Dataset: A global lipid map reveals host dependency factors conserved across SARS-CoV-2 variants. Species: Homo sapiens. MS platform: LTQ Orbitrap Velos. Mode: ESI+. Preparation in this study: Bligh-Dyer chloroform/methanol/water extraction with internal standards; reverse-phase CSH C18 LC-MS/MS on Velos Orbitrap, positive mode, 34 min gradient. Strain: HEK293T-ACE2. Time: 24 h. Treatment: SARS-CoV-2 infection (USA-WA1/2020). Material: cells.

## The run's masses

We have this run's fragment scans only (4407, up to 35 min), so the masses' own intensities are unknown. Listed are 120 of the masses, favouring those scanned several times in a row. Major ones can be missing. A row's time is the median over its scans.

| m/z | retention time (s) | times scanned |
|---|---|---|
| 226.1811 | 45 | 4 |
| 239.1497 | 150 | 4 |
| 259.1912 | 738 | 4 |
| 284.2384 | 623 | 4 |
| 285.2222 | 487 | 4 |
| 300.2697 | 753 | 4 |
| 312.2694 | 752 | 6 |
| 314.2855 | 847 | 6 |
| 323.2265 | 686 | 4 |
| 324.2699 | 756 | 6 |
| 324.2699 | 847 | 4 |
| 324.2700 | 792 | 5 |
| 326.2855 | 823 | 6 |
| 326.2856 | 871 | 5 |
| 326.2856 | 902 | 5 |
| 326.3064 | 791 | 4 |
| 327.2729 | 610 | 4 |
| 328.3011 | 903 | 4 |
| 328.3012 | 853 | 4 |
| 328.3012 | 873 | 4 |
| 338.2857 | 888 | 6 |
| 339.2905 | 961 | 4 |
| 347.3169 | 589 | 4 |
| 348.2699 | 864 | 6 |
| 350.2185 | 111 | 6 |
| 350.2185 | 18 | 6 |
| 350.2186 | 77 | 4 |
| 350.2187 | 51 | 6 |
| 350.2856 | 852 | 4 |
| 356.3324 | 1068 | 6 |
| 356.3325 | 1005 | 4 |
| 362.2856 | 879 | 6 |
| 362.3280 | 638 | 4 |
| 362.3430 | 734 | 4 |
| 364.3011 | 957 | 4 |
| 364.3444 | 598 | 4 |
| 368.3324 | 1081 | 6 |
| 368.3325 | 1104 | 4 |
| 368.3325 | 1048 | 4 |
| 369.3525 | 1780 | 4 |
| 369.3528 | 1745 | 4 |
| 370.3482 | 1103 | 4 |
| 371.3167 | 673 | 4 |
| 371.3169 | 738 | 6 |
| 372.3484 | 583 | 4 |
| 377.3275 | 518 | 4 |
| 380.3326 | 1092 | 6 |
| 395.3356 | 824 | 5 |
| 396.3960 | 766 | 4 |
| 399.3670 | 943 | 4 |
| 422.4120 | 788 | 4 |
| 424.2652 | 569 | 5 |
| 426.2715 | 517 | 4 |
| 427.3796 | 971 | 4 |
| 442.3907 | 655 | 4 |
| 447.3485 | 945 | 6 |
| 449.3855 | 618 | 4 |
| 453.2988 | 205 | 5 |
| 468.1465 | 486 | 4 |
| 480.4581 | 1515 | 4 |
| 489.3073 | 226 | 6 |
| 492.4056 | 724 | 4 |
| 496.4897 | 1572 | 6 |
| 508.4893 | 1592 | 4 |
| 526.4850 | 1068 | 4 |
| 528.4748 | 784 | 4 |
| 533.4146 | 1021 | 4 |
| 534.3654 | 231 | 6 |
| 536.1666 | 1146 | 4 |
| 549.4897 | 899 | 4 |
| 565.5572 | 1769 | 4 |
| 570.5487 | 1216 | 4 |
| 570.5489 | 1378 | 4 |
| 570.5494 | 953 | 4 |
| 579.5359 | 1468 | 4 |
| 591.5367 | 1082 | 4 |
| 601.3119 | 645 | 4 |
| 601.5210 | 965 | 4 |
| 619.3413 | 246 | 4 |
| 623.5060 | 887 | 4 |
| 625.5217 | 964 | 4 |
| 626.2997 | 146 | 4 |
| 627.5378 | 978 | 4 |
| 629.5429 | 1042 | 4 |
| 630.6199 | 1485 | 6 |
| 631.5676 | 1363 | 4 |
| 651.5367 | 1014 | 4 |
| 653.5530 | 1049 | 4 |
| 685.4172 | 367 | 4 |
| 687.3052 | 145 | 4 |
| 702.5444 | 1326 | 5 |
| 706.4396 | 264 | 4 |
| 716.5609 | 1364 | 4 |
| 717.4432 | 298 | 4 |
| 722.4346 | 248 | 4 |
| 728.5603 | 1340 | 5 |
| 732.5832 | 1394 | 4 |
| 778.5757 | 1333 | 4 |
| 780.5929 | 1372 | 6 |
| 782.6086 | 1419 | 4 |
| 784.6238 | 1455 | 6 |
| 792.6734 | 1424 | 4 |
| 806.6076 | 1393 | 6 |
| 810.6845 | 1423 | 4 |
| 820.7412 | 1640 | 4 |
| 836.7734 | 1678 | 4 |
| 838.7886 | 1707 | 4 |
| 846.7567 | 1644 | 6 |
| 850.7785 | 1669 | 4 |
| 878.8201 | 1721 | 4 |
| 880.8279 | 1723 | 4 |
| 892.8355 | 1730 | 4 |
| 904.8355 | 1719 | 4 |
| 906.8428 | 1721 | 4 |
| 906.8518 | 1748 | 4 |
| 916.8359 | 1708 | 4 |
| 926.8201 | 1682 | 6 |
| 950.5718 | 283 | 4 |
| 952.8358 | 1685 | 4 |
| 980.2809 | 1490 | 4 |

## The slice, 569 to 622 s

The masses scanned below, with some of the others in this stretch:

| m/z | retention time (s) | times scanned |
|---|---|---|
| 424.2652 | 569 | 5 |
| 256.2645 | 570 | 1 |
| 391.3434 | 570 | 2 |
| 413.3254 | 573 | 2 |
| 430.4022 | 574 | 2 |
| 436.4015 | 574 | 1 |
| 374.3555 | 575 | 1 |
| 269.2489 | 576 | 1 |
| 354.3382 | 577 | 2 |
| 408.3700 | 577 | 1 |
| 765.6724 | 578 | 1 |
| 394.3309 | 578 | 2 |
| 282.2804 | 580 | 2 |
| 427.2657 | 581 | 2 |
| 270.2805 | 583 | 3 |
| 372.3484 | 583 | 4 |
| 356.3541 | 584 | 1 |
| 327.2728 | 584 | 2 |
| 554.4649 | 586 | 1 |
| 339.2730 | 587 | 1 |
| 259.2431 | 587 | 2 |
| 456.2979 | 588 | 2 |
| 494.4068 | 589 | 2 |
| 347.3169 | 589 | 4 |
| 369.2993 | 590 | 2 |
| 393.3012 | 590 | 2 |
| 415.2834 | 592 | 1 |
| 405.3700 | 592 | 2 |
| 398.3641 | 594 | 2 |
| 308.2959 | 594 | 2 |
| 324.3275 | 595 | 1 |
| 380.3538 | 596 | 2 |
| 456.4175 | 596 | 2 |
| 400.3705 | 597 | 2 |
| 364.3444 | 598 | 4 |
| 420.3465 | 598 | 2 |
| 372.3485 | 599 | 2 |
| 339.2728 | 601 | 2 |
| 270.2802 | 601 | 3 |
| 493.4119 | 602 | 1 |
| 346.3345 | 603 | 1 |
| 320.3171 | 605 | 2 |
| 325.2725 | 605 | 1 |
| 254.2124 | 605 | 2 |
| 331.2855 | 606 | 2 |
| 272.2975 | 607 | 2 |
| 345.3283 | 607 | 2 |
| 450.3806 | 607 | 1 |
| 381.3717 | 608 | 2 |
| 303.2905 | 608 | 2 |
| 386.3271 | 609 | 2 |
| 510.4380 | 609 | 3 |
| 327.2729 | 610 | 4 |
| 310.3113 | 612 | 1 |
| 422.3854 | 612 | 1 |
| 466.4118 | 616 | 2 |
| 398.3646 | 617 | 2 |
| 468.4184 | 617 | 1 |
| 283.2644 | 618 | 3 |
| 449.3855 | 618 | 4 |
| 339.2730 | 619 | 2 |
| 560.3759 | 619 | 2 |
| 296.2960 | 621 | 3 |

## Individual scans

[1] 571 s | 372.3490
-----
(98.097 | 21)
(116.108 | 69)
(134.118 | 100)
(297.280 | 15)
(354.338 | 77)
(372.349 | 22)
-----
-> Ion C22H46NO3+, likely [M+H]+ of C22H45NO3; structure open. (p = 0.99).
Ranked candidates for C22H45NO3 [M+H]+:
N,N-bis(2-hydroxypropyl)hexadecanamide, CCCCCCCCCCCCCCCC(=O)N(CC(C)O)CC(C)O (0.47)
none of these (0.53)
Peak formulas, by exact mass:
98.097 C6H12N+
116.108 C6H14NO+
134.118 C6H16NO2+
297.280 C19H37O2+ loss of C3H9NO
354.338 C22H44NO2+ loss of H2O
372.349 precursor

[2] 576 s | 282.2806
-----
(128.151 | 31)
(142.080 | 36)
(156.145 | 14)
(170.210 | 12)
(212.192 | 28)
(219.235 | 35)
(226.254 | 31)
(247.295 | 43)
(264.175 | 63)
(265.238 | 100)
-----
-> Tentative composition C18H36NO+. This scan alone may not settle the call. Much of the strong signal is not assigned to this ion.

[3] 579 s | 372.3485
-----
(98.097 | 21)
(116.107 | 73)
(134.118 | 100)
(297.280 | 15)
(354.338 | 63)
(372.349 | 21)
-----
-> Ion C22H46NO3+, likely [M+H]+ of C22H45NO3; structure open. (p = 0.99).
Ranked candidates for C22H45NO3 [M+H]+:
N,N-bis(2-hydroxypropyl)hexadecanamide, CCCCCCCCCCCCCCCC(=O)N(CC(C)O)CC(C)O (0.47)
none of these (0.53)
Peak formulas, by exact mass:
98.097 C6H12N+
116.107 C6H14NO+
134.118 C6H16NO2+
297.280 C19H37O2+ loss of C3H9NO
354.338 C22H44NO2+ loss of H2O
372.349 precursor

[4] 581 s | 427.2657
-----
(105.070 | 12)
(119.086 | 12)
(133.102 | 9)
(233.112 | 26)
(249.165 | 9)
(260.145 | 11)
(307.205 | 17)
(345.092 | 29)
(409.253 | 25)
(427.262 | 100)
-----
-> Fragments with one fitting formula: 133.102 C10H13+, 119.086 C9H11+, 105.070 C8H9+. No formula scored well. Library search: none.

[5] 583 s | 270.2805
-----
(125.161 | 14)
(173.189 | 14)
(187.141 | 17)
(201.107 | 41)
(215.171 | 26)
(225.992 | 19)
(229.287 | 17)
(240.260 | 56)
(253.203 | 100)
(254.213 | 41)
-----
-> Tentative composition C17H36NO+. This scan alone may not settle the call. Much of the strong signal is not assigned to this ion.

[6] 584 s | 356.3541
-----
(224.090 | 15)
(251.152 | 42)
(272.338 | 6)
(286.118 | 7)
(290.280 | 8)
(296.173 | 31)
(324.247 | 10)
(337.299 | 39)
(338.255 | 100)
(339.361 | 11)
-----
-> Tentative composition C22H46NO2+. This scan alone may not settle the call. Much of the strong signal is not assigned to this ion.

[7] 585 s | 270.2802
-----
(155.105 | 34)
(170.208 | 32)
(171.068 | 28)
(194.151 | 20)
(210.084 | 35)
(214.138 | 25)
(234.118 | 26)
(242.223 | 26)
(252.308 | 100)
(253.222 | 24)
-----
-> Tentative composition C17H36NO+. This scan alone may not settle the call. Much of the strong signal is not assigned to this ion.

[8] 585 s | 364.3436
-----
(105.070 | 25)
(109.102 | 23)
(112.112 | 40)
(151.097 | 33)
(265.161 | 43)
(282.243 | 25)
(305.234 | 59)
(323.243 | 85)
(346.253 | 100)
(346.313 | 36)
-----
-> Composition C20H46NO4+; not identified further. Another ion of the same compound would help confirm this.

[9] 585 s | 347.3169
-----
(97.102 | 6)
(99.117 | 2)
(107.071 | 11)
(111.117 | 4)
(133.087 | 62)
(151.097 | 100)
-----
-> [M+H]+ of C20H42O4; a weak lead is 2-[2-(2-tetradecoxyethoxy)ethoxy]ethanol, CCCCCCCCCCCCCCOCCOCCOCCO or something close to it. (p = 0.52). Class: Organooxygen compounds.
Ranked candidates for C20H42O4 [M+H]+:
2-[2-(2-tetradecoxyethoxy)ethoxy]ethanol, CCCCCCCCCCCCCCOCCOCCOCCO (0.41)
none of these (0.59)
Peak formulas, by exact mass:
97.102 C7H13+
107.071 C4H11O3+
111.117 C8H15+
151.097 C6H15O4+ loss of C14H28

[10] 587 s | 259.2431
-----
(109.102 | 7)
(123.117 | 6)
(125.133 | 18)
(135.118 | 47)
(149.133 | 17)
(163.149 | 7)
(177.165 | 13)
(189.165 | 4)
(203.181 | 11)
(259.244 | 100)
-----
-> Composition C19H31+; not identified further. (p = 1.00).
Peak formulas, by exact mass:
109.102 C8H13+ loss of C11H18
123.117 C9H15+ loss of C10H16
125.133 C9H17+ loss of C10H14
135.118 C10H15+ loss of C9H16
149.133 C11H17+ loss of C8H14
163.149 C12H19+ loss of C7H12
177.165 C13H21+ loss of C6H10
189.165 C14H21+ loss of C5H10
203.181 C15H23+ loss of C4H8
259.244 precursor

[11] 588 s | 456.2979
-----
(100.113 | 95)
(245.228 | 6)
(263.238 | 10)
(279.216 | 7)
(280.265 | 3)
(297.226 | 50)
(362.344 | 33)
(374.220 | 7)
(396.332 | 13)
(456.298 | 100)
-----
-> Tentative formulas, best first: C25H46NO2S2+, score 0.88. The first would be C25H45NO2S2 as [M+H]+. Assuming C25H46NO2S2+: assigned product ions: 396.332 C24H46NOS+, 374.220 C19H36NO2S2+, 362.344 C24H44NO+, 297.226 C18H33OS+, 279.216 C18H31S+, 263.238 C18H31O+, 245.228 C18H29+, 100.113 C6H14N+. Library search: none.

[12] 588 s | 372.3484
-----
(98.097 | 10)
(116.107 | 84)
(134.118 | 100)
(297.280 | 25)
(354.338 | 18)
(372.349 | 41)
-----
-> Ion C22H46NO3+, likely [M+H]+ of C22H45NO3; structure open. (p = 0.99).
Ranked candidates for C22H45NO3 [M+H]+:
N,N-bis(2-hydroxypropyl)hexadecanamide, CCCCCCCCCCCCCCCC(=O)N(CC(C)O)CC(C)O (0.47)
none of these (0.53)
Peak formulas, by exact mass:
98.097 C6H12N+
116.107 C6H14NO+
134.118 C6H16NO2+
297.280 C19H37O2+ loss of C3H9NO
354.338 C22H44NO2+ loss of H2O
372.349 precursor

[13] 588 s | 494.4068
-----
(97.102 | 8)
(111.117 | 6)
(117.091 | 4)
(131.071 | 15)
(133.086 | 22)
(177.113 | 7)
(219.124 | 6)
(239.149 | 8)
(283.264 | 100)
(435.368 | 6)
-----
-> Tentative composition C26H56NO7+. Much of the strong signal is not assigned to this ion.

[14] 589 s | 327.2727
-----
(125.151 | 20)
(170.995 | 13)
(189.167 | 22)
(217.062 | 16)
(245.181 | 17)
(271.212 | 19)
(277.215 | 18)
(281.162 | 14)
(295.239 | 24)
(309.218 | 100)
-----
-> No formula scored well. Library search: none.

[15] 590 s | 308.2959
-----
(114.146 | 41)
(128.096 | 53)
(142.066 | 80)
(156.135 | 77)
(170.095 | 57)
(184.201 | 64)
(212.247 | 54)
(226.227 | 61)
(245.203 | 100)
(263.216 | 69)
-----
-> Tentative composition C20H38NO+. This scan alone may not settle the call. Much of the strong signal is not assigned to this ion.

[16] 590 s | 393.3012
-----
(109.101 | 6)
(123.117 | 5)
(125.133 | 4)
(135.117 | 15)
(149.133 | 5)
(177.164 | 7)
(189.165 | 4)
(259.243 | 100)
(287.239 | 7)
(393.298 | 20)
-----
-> Composition C24H41O4+; not identified further. (p = 1.00). Class: Prenol lipids.
Peak formulas, by exact mass:
109.101 C8H13+
123.117 C9H15+
125.133 C9H17+
135.117 C10H15+
149.133 C11H17+
177.164 C13H21+
259.243 C19H31+ loss of C5H10O4
287.239 C20H31O+ loss of C4H10O3
393.298 precursor

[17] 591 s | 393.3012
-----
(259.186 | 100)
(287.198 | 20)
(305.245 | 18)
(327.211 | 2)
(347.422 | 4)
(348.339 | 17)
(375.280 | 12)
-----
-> Composition C24H41O4+; not identified further. This scan alone may not settle the call. Much of the strong signal is not assigned to this ion.

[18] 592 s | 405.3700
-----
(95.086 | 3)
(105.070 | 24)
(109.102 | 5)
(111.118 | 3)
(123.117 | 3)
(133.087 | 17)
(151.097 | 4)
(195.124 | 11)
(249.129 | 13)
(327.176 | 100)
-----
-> Fragments with one fitting formula: 133.087 C6H13O3+, 109.102 C8H13+, 105.070 C8H9+. Commonly read as 133.087 (polyethylene glycol unit), though other structures fit. No formula scored well. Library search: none.

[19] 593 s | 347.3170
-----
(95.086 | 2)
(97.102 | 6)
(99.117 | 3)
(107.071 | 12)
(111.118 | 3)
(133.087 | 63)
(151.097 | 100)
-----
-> [M+H]+ of C20H42O4; a weak lead is 2-[2-(2-tetradecoxyethoxy)ethoxy]ethanol, CCCCCCCCCCCCCCOCCOCCOCCO or something close to it. (p = 0.52). Class: Organooxygen compounds.
Ranked candidates for C20H42O4 [M+H]+:
2-[2-(2-tetradecoxyethoxy)ethoxy]ethanol, CCCCCCCCCCCCCCOCCOCCOCCO (0.41)
none of these (0.59)
Peak formulas, by exact mass:
97.102 C7H13+
107.071 C4H11O3+
151.097 C6H15O4+ loss of C14H28

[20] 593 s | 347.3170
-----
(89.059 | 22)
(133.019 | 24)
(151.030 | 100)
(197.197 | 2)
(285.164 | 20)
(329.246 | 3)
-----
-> Composition C20H43O4+; not identified further. This scan alone may not settle the call. Much of the strong signal is not assigned to this ion.

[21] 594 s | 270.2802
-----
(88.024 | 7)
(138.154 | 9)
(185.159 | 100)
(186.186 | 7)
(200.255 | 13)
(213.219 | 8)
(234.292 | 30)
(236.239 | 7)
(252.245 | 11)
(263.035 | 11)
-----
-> Tentative composition C17H36NO+. Much of the strong signal is not assigned to this ion.

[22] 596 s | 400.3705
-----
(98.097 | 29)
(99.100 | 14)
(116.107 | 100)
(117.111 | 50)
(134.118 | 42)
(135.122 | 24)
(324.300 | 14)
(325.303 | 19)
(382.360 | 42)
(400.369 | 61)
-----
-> Ion C24H48NO3+, likely [M+H]+ of C24H47NO3; structure open. The selected precursor is its M+2 isotope peak. (p = 0.76)

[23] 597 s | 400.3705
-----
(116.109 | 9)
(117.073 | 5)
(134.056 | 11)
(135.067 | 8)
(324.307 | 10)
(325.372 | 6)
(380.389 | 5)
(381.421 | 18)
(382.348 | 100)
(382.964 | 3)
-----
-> Tentative composition C24H48NO3+. The selected precursor is its M+2 isotope peak.

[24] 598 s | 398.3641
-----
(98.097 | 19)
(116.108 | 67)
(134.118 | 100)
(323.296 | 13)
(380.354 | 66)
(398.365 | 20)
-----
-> Tentatively the lipid FA 18:1 amide of diisopropanolamine (C24H47NO3, [M+H]+). (p = 0.62).
Peak formulas, by exact mass:
98.097 C6H12N+
116.108 C6H14NO+
134.118 C6H16NO2+
323.296 C21H39O2+ loss of C3H9NO
380.354 C24H46NO2+ loss of H2O
398.365 precursor

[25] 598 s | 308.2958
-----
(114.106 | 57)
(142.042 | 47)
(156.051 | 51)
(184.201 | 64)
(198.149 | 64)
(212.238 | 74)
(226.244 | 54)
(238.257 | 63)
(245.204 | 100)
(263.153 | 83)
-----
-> Tentative composition C20H38NO+. This scan alone may not settle the call. Much of the strong signal is not assigned to this ion.

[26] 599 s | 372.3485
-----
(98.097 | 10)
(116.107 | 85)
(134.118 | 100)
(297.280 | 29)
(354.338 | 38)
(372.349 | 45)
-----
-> Ion C22H46NO3+, likely [M+H]+ of C22H45NO3; structure open. (p = 0.99).
Ranked candidates for C22H45NO3 [M+H]+:
N,N-bis(2-hydroxypropyl)hexadecanamide, CCCCCCCCCCCCCCCC(=O)N(CC(C)O)CC(C)O (0.47)
none of these (0.53)
Peak formulas, by exact mass:
98.097 C6H12N+
116.107 C6H14NO+
134.118 C6H16NO2+
297.280 C19H37O2+ loss of C3H9NO
354.338 C22H44NO2+ loss of H2O
372.349 precursor

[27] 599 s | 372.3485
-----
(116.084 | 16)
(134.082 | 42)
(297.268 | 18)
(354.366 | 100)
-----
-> Tentative composition C22H46NO3+. Much of the strong signal is not assigned to this ion.

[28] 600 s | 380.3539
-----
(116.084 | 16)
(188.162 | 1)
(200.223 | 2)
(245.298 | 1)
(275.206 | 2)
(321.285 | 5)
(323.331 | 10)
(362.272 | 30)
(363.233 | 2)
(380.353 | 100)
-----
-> Composition C24H46NO2+; not identified further. Another ion of the same compound would help confirm this.

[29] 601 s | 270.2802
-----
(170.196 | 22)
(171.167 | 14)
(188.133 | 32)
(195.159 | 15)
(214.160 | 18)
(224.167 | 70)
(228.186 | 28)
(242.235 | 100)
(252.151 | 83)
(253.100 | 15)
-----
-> Tentative composition C17H36NO+. This scan alone may not settle the call. Much of the strong signal is not assigned to this ion.

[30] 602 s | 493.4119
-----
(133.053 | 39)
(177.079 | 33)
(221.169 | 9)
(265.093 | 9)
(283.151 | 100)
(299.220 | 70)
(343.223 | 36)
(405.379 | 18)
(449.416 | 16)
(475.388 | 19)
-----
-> Tentative composition C27H57O7+. Another ion of the same compound would help confirm this. Much of the strong signal is not assigned to this ion.

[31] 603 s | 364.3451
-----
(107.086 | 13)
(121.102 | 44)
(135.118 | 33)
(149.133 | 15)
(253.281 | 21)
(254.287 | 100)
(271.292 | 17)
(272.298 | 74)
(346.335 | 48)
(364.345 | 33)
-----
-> Mass differences fit H2O to 346.335. Fragments with one fitting formula: 149.133 C11H17+, 135.118 C10H15+, 121.102 C9H13+, 107.086 C8H11+. No formula scored well. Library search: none.

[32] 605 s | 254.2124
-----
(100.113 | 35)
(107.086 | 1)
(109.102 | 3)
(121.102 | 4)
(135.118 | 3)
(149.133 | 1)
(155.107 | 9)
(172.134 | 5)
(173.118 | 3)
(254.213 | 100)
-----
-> Composition C15H28NO2+; not identified further. (p = 0.99).
Peak formulas, by exact mass:
100.113 C6H14N+ loss of C9H14O2
109.102 C8H13+ loss of C7H15NO2
121.102 C9H13+ loss of C6H15NO2
135.118 C10H15+ loss of C5H13NO2
155.107 C9H15O2+ loss of C6H13N
172.134 C9H18NO2+ loss of C6H10
254.213 precursor

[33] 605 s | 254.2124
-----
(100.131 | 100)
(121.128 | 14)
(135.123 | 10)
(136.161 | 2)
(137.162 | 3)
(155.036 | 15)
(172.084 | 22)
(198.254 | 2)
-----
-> Composition C15H28NO2+; not identified further. This scan alone may not settle the call. Much of the strong signal is not assigned to this ion.

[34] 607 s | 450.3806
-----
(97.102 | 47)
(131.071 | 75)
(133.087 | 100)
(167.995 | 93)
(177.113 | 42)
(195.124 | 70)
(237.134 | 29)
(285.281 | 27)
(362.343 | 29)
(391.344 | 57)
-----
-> Tentative composition C24H52NO6+. (p = 0.68).
Peak formulas, by exact mass:
97.102 C7H13+
131.071 C6H11O3+
195.124 C8H19O5+
237.134 C10H21O6+
285.281 C18H37O2+ loss of C6H15NO4
391.344 C22H47O5+ loss of C2H5NO

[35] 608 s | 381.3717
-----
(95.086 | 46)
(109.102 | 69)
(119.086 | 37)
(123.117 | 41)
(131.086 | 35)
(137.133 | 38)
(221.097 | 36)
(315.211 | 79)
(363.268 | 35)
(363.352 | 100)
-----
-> Fragments with one fitting formula: 137.133 C10H17+, 131.086 C10H11+, 123.117 C9H15+, 119.086 C9H11+, 109.102 C8H13+, 95.086 C7H11+. No formula scored well. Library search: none.

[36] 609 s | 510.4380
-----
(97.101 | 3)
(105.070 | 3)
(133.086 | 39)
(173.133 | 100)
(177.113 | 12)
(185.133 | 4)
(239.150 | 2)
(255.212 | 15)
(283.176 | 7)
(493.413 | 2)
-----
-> [M+NH4]+ of C27H56O7; a weak lead is CCCCCCCCCCCCCCCOCCOCCOCCOCCOCCOCCO or something close to it. This scan alone may not settle the call. (p = 0.51).
Ranked candidates for C27H56O7 [M+NH4]+:
CCCCCCCCCCCCCCCOCCOCCOCCOCCOCCOCCO (0.36)
none of these (0.64)
Peak formulas, by exact mass:
173.133 C13H17+
185.133 C14H17+
255.212 C19H27+
283.176 C12H27O7+

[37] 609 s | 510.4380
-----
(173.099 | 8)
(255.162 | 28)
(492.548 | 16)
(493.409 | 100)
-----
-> Composition C27H60NO7+; not identified further. This scan alone may not settle the call.

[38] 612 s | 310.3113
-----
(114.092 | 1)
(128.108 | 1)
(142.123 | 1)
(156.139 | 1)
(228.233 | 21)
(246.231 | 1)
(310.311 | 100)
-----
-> Tentative composition C20H40NO+. Another ion of the same compound would help confirm this. (p = 0.70).
Peak formulas, by exact mass:
228.233 C14H30NO+ loss of C6H10
310.311 precursor

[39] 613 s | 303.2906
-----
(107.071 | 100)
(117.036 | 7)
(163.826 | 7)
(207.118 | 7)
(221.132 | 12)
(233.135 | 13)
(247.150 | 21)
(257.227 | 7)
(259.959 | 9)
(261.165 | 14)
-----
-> Ion C18H39O3+, likely [M+H]+ of C18H38O3; structure open. This scan alone may not settle the call. (p = 0.90).
Ranked candidates for C18H38O3 [M+H]+:
2-(2-tetradecoxyethoxy)ethanol, CCCCCCCCCCCCCCOCCOCCO (0.39)
none of these (0.61)
Peak formulas, by exact mass:
107.071 C4H11O3+ loss of C14H28

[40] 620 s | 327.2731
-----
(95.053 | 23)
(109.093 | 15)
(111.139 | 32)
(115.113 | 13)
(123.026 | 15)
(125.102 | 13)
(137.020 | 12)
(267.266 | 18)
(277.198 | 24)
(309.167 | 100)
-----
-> Fragments with one fitting formula: 115.113 C7H15O+. No formula scored well. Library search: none.

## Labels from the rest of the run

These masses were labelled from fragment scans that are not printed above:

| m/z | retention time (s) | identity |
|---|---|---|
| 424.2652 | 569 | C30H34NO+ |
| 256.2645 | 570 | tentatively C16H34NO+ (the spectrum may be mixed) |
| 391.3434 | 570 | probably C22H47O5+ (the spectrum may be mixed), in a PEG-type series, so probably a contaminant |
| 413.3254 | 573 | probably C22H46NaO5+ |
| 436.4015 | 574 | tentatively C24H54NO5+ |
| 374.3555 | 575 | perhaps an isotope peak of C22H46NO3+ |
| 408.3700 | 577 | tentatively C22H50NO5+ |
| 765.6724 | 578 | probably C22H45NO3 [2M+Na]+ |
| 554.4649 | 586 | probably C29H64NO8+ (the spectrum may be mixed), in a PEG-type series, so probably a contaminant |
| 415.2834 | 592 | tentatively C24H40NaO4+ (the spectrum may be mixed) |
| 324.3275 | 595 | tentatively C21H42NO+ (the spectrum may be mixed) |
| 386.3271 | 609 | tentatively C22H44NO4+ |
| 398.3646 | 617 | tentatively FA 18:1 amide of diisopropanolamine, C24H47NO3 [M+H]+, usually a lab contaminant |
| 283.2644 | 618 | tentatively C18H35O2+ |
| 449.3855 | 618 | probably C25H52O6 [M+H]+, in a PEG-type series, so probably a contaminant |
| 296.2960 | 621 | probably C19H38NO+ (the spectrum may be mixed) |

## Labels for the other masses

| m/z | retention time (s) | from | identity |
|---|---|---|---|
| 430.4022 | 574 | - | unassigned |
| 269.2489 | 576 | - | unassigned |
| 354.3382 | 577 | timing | probably [M+H-H2O]+ of the molecule that gives 765.6724 (C22H45NO3) |
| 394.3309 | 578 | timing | probably [M+Na]+ of the molecule that gives 765.6724 (C22H45NO3) |
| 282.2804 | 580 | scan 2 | tentatively C18H36NO+ (the spectrum may be mixed) |
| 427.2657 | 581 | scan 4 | unassigned |
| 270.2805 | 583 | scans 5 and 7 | tentatively C17H36NO+ (the spectrum may be mixed) |
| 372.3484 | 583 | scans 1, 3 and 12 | probably C22H45NO3 [M+H]+ |
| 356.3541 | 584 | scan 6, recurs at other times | tentatively C22H46NO2+ (the spectrum may be mixed) (perhaps background, or a peak's tail) |
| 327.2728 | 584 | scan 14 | unassigned |
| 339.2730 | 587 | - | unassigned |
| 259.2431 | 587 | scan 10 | C19H31+ |
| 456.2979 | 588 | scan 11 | unassigned |
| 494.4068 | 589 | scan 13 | tentatively C26H56NO7+ (the spectrum may be mixed) |
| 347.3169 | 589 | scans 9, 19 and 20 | tentatively 2-[2-(2-tetradecoxyethoxy)ethoxy]ethanol or an isomer, C20H42O4 [M+H]+, usually a lab contaminant |
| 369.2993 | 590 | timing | probably [M+Na]+ of the molecule that gives 347.3169 (tentatively 2-[2-(2-tetradecoxyethoxy)ethoxy]ethanol or an isomer), usually a lab contaminant |
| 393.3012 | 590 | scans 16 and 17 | C24H41O4+ |
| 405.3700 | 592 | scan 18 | unassigned |
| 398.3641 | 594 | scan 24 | tentatively FA 18:1 amide of diisopropanolamine, C24H47NO3 [M+H]+, usually a lab contaminant |
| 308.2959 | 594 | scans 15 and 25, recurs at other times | tentatively C20H38NO+ (the spectrum may be mixed) (perhaps background, or a peak's tail) |
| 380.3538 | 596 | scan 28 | probably C24H46NO2+ |
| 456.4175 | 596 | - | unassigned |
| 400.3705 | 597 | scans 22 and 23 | perhaps an isotope peak of C24H48NO3+ |
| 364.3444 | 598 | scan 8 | probably C20H46NO4+ |
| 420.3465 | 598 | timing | probably [M+Na]+ of the molecule that gives 398.3641 (tentatively FA 18:1 amide of diisopropanolamine), usually a lab contaminant |
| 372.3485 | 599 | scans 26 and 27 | probably C22H45NO3 [M+H]+ |
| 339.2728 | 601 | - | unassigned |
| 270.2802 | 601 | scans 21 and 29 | tentatively C17H36NO+ (the spectrum may be mixed) |
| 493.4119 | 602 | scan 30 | tentatively C27H57O7+ (the spectrum may be mixed), in a PEG-type series, so probably a contaminant |
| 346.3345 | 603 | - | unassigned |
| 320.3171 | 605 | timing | probably [M+NH4]+ of the molecule that gives 303.2905 (C18H38O3), in a PEG-type series, so probably a contaminant |
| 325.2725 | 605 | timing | probably [M+Na]+ of the molecule that gives 303.2905 (C18H38O3), in a PEG-type series, so probably a contaminant |
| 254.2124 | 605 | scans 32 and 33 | C15H28NO2+ |
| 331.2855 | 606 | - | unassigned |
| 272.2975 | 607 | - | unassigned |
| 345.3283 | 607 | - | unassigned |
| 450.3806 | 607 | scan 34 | tentatively C24H52NO6+ |
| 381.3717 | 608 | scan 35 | unassigned |
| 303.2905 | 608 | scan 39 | probably C18H38O3 [M+H]+, in a PEG-type series, so probably a contaminant |
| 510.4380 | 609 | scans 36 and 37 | tentatively CCCCCCCCCCCCCCCOCCOCCOCCOCCOCCOCCO or an isomer, C27H56O7 [M+NH4]+, usually a lab contaminant |
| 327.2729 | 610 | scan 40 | unassigned |
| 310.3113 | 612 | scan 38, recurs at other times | tentatively C20H40NO+ (perhaps background, or a peak's tail) |
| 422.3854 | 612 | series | likely an ethoxylated polymer, in a series 44.026 Da apart in neutral mass |
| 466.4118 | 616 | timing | probably [M+NH4]+ of the molecule that gives 449.3855 (C25H52O6), in a PEG-type series, so probably a contaminant |
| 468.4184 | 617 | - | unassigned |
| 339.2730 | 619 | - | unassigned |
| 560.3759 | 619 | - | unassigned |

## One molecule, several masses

- At 578 s, 3 masses probably come from one molecule, C22H45NO3: 765.6724 [2M+Na]+, 394.3309 [M+Na]+ and 354.3382 [M+H-H2O]+.
- At 589 s, 2 masses probably come from one molecule, tentatively 2-[2-(2-tetradecoxyethoxy)ethoxy]ethanol or an isomer (C20H42O4), usually a lab contaminant: 347.3169 [M+H]+ and 369.2993 [M+Na]+.
- At 594 s, 2 masses probably come from one molecule, tentatively FA 18:1 amide of diisopropanolamine (C24H47NO3), usually a lab contaminant: 398.3641 [M+H]+ and 420.3465 [M+Na]+.
- At 608 s, 3 masses probably come from one molecule, C18H38O3, in a PEG-type series, so probably a contaminant: 303.2905 [M+H]+, 325.2725 [M+Na]+ and 320.3171 [M+NH4]+.
- At 618 s, 2 masses probably come from one molecule, C25H52O6, in a PEG-type series, so probably a contaminant: 449.3855 [M+H]+ and 466.4118 [M+NH4]+.